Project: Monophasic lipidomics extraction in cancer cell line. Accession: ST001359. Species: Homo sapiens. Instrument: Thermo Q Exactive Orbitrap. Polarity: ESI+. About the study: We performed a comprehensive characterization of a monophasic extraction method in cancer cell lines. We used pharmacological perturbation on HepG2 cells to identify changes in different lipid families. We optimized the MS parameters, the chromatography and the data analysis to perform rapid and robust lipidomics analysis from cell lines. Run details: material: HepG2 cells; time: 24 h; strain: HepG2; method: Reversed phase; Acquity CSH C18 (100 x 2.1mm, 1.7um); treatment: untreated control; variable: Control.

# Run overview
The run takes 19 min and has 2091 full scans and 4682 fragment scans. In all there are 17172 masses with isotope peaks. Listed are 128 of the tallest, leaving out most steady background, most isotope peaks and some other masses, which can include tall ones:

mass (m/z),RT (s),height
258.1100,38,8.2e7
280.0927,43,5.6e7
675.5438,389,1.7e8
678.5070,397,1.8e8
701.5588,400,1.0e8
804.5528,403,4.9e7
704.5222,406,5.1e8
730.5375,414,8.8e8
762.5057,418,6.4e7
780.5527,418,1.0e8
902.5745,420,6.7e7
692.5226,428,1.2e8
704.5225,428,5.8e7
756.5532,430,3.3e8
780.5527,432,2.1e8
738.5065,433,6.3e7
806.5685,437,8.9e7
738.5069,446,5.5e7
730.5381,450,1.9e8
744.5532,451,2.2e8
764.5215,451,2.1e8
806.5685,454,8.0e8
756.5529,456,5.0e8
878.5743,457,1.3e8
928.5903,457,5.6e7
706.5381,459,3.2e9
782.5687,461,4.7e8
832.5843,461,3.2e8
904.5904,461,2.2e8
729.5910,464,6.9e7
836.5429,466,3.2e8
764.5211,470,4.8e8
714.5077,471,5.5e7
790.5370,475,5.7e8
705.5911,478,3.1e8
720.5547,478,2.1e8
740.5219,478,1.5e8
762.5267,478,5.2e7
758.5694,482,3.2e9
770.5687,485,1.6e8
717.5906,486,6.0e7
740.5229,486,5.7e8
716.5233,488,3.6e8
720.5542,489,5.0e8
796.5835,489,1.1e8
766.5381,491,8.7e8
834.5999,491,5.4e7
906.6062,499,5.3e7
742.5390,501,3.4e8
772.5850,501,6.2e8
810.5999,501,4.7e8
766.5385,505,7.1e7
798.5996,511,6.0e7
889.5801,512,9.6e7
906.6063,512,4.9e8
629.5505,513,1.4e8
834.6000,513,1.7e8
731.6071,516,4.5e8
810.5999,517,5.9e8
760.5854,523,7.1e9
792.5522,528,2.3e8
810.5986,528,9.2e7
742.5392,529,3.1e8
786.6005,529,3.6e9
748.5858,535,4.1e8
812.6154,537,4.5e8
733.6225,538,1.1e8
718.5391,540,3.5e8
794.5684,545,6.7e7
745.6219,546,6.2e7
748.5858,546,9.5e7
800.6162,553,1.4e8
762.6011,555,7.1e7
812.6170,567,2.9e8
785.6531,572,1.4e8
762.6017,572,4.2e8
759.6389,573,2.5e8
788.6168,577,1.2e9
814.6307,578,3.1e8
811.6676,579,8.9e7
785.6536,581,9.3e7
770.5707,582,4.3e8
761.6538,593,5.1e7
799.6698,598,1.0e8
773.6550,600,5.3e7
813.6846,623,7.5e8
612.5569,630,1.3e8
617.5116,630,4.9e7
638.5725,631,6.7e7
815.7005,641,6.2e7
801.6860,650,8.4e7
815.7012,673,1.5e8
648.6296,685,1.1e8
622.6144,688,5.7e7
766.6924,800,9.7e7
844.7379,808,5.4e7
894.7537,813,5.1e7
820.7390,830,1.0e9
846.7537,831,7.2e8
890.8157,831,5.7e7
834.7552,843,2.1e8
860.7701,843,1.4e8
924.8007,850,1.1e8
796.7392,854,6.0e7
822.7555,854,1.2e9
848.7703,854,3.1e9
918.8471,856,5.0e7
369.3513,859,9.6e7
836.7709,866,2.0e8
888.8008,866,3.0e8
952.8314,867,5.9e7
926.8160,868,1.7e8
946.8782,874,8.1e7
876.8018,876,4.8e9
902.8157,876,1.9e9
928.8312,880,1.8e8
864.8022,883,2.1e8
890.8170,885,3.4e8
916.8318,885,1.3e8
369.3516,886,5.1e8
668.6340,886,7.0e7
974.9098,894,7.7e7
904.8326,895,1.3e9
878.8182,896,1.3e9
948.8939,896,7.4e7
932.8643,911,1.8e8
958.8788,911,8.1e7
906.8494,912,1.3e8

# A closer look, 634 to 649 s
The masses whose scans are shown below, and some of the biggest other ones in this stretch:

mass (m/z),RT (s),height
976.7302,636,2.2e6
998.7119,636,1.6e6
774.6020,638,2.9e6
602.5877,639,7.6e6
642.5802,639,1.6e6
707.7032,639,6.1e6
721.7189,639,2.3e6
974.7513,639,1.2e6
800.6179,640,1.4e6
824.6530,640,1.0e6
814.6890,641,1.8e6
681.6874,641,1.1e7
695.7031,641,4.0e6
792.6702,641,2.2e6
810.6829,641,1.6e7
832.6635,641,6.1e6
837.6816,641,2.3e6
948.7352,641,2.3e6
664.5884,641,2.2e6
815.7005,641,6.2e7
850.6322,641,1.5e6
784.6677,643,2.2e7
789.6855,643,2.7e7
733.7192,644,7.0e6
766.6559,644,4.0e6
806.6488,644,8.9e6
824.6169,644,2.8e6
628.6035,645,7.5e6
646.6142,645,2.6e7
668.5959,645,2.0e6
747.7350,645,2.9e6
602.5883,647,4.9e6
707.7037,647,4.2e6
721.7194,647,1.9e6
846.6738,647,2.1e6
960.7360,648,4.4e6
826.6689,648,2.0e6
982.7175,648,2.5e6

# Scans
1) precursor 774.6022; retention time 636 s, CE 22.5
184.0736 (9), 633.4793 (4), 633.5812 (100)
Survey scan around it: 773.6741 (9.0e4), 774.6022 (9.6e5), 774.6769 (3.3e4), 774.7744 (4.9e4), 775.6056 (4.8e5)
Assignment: Tentative composition C43H85NO8P+. Class: Glycerophospholipids.
Peak assignments: m/z 184.0736 C5H15NO4P+; m/z 633.5812 C41H77O4+

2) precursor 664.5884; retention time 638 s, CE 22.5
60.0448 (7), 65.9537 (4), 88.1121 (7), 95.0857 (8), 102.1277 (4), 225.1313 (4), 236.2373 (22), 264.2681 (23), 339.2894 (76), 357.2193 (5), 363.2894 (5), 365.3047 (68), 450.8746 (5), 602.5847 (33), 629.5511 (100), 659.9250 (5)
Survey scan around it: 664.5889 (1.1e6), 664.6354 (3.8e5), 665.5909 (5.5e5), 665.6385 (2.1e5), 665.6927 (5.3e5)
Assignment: Ion formula C41H78NO5+; adduct and structure open. Class: Glycerolipids.
Peak assignments: m/z 95.0857 C7H11+; m/z 236.2373 C16H30N+; m/z 264.2681 C18H34N+; m/z 339.2894 C21H39O3+; m/z 363.2894 C23H39O3+; m/z 365.3047 C23H41O3+; m/z 602.5847 C40H76NO2+; m/z 629.5511 C41H73O4+

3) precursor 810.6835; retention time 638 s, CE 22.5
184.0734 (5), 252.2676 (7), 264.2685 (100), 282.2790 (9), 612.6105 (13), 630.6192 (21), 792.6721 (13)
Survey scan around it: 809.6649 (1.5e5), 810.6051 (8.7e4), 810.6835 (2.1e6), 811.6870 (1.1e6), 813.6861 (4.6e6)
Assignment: Fragments are those of a hexosylceramide. Mass fits HexCer 18:1;O2/24:1, C48H91NO8, as [M+H]+.
Peak assignments: m/z 252.2676 C17H34N+; m/z 264.2685 C18H34N+; m/z 282.2790 C18H36NO+; m/z 612.6105 C42H78NO+; m/z 630.6192 C42H80NO2+; m/z 792.6721 C48H90NO7+

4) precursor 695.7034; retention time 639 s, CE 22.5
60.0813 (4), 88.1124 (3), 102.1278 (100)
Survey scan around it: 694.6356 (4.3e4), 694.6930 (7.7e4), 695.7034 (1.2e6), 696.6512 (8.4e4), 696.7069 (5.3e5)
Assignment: Formula C44H90N2O3 ([M+H]+), rings plus double bonds: 1. No structure assigned.
Peak assignments: m/z 102.1278 C6H16N+

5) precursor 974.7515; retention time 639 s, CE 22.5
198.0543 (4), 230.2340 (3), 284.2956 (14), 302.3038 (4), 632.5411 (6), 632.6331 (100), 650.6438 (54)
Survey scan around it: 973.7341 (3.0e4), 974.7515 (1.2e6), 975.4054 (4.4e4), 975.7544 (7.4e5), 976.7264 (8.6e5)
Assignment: A weak lead: Hex2Cer 42:1;O2, C54H103NO13, [M+H]+.
Peak assignments: m/z 198.0543 C12H8NO2+; m/z 284.2956 C18H38NO+; m/z 302.3038 C18H40NO2+; m/z 632.6331 C42H82NO2+; m/z 650.6438 C42H84NO3+

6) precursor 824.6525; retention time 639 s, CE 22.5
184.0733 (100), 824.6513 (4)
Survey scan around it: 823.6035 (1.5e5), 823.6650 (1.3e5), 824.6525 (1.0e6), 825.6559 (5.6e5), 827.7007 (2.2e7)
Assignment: Lipid: PC O-40:4 (C48H90NO7P, [M+H]+).
Peak assignments: m/z 184.0733 C5H15NO4P+; m/z 824.6513 C48H91NO7P+ (precursor)

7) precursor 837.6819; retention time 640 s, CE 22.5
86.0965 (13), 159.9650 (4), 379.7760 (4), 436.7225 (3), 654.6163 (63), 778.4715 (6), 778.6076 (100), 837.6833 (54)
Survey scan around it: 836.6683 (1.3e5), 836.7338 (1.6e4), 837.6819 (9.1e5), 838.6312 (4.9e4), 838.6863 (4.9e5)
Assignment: Likely formula C47H95N2O6P ([M+Na]+, ion C47H95N2NaO6P+). Class: Sphingolipids.
Peak assignments: m/z 86.0965 C5H12N+; m/z 778.6076 C44H86NNaO6P+; m/z 837.6833 C47H95N2NaO6P+ (precursor)

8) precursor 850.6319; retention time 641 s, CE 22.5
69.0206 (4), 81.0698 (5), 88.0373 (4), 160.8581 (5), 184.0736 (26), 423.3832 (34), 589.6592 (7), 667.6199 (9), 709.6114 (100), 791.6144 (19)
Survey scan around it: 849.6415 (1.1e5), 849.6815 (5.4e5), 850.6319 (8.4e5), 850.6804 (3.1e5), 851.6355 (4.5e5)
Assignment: Ion formula C49H89NO8P+; adduct and structure open.

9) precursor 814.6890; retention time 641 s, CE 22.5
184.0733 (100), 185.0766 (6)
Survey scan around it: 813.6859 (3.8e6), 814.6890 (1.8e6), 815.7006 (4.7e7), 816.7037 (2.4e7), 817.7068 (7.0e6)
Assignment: Lipid SM 42:2;O2 (C47H93N2O6P, [M+H]+); chains and positions are not fixed. The selected precursor is its M+1 isotope peak.

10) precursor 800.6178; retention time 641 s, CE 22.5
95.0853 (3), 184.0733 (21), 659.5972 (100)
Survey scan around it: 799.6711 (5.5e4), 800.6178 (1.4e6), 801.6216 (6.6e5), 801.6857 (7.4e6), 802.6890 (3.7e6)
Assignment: Ion formula C45H87NO8P+; adduct and structure open. Class: Glycerophospholipids.
Peak assignments: m/z 184.0733 C5H15NO4P+; m/z 659.5972 C43H79O4+

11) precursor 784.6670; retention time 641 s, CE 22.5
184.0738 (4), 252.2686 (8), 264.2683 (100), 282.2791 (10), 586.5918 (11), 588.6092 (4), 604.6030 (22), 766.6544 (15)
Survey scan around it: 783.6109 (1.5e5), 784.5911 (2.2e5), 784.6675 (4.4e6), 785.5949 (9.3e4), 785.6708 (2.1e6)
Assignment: hexosylceramide; HexCer 18:1;O2/22:0; C46H89NO8; [M+H]+. Double-bond positions are not determined.
Peak assignments: m/z 252.2686 C17H34N+; m/z 264.2683 C18H34N+; m/z 282.2791 C18H36NO+; m/z 586.5918 C40H76NO+; m/z 604.6030 C40H78NO2+; m/z 766.6544 C46H88NO7+

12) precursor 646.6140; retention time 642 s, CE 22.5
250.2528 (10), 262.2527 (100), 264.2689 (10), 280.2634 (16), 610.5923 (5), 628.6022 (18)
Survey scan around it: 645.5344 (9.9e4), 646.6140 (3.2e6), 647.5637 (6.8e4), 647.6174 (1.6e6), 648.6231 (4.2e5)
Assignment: Likely formula C42H79NO3 ([M+H]+, ion C42H80NO3+). Class: Fatty Acyls.
Peak assignments: m/z 250.2528 C17H32N+; m/z 262.2527 C18H32N+; m/z 264.2689 C18H34N+; m/z 280.2634 C18H34NO+; m/z 610.5923 C42H76NO+; m/z 628.6022 C42H78NO2+

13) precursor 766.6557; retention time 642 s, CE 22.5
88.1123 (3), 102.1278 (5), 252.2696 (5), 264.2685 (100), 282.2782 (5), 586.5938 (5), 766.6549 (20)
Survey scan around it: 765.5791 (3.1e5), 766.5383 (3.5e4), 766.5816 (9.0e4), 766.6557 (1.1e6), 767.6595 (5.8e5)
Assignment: Comes out with scan 11, and together they fit one molecule, C46H89NO8, as [M+H]+ there and [M+H-H2O]+ here. That would make the ion C46H88NO7+.
Peak assignments: m/z 102.1278 C6H16N+; m/z 252.2696 C17H34N+; m/z 264.2685 C18H34N+; m/z 282.2782 C18H36NO+; m/z 586.5938 C40H76NO+; m/z 766.6549 C46H88NO7+ (precursor)

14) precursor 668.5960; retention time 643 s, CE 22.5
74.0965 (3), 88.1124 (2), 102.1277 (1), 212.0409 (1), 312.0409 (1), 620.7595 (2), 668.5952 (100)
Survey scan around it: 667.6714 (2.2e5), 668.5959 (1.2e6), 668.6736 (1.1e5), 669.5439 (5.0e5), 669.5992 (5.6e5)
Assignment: Comes out with scan 12, and together they fit one molecule, C42H79NO3, as [M+H]+ there and [M+Na]+ here. Lipid Cer 42:3;O2 (C42H79NO3, [M+Na]+); chains and positions are not fixed. This ion alone may not settle the call.
Peak assignments: m/z 74.0965 C4H12N+; m/z 88.1124 C5H14N+; m/z 102.1277 C6H16N+; m/z 668.5952 C42H79NNaO3+ (precursor)

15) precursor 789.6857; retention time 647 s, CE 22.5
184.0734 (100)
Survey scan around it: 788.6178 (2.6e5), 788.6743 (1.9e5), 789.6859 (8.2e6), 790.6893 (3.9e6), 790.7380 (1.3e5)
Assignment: Likely formula C45H93N2O6P ([M+H]+, ion C45H94N2O6P+). Class: Sphingolipids.
Peak assignments: m/z 184.0734 C5H15NO4P+

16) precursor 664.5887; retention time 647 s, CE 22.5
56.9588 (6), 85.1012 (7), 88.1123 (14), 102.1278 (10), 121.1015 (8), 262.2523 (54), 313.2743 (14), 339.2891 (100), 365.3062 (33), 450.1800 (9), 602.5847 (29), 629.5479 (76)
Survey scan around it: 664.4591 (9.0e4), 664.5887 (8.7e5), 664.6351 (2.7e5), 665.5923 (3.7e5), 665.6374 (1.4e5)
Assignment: Ion formula C41H78NO5+; adduct and structure open.
Peak assignments: m/z 85.1012 C6H13+; m/z 121.1015 C9H13+; m/z 262.2523 C18H32N+; m/z 313.2743 C19H37O3+; m/z 339.2891 C21H39O3+; m/z 365.3062 C23H41O3+; m/z 602.5847 C40H76NO2+; m/z 629.5479 C41H73O4+

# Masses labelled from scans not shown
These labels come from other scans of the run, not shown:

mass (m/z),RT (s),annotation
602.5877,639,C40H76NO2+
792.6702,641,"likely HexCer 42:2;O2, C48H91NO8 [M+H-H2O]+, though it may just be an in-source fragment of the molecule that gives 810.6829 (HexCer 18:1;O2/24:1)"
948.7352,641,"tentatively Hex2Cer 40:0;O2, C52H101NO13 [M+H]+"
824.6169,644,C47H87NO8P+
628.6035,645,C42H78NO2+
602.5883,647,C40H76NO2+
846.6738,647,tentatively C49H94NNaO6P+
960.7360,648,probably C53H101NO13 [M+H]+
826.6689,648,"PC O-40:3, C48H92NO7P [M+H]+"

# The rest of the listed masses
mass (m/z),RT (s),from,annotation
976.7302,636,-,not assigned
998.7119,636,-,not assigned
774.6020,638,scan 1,tentatively C43H85NO8P+
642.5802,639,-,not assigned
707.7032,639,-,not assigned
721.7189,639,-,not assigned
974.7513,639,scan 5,"tentatively Hex2Cer 42:1;O2, C54H103NO13 [M+H]+"
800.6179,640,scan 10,C45H87NO8P+
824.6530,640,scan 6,"PC O-40:4, C48H90NO7P [M+H]+"
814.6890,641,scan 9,perhaps an isotope peak of C47H94N2O6P+
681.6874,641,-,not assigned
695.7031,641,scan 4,probably C44H90N2O3 [M+H]+
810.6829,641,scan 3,"HexCer 18:1;O2/24:1, C48H91NO8 [M+H]+"
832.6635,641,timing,probably [M+Na]+ of the molecule that gives 810.6829 (HexCer 18:1;O2/24:1)
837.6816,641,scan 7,probably C47H95N2O6P [M+Na]+
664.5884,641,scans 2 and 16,C41H78NO5+
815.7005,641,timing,probably [M+H]+ of the molecule that gives 837.6816 (C47H95N2O6P)
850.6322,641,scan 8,probably C49H89NO8P+
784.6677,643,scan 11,"HexCer 18:1;O2/22:0, C46H89NO8 [M+H]+"
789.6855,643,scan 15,probably C45H93N2O6P [M+H]+
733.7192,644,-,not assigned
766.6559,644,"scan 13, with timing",probably [M+H-H2O]+ of the molecule that gives 784.6677 (HexCer 18:1;O2/22:0)
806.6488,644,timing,probably [M+Na]+ of the molecule that gives 784.6677 (HexCer 18:1;O2/22:0)
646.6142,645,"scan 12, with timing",probably [M+H]+ of the molecule that gives 668.5959 (likely Cer 42:3;O2)
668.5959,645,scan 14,"likely Cer 42:3;O2, C42H79NO3 [M+Na]+"
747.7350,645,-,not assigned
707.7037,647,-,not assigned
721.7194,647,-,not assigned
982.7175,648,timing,probably [M+Na]+ of the molecule that gives 960.7360 (C53H101NO13)

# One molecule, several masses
- At 641 s, 2 masses probably come from one molecule, HexCer 18:1;O2/24:1 (C48H91NO8): 810.6829 [M+H]+ and 832.6635 [M+Na]+.
- At 641 s, 2 masses probably come from one molecule, C47H95N2O6P: 837.6816 [M+Na]+ and 815.7005 [M+H]+.
- At 643 s, 3 masses probably come from one molecule, HexCer 18:1;O2/22:0 (C46H89NO8): 784.6677 [M+H]+, 806.6488 [M+Na]+ and 766.6559 [M+H-H2O]+.
- At 645 s, 2 masses probably come from one molecule, likely Cer 42:3;O2 (C42H79NO3): 668.5959 [M+Na]+ and 646.6142 [M+H]+.
- At 648 s, 2 masses probably come from one molecule, C53H101NO13: 960.7360 [M+H]+ and 982.7175 [M+Na]+.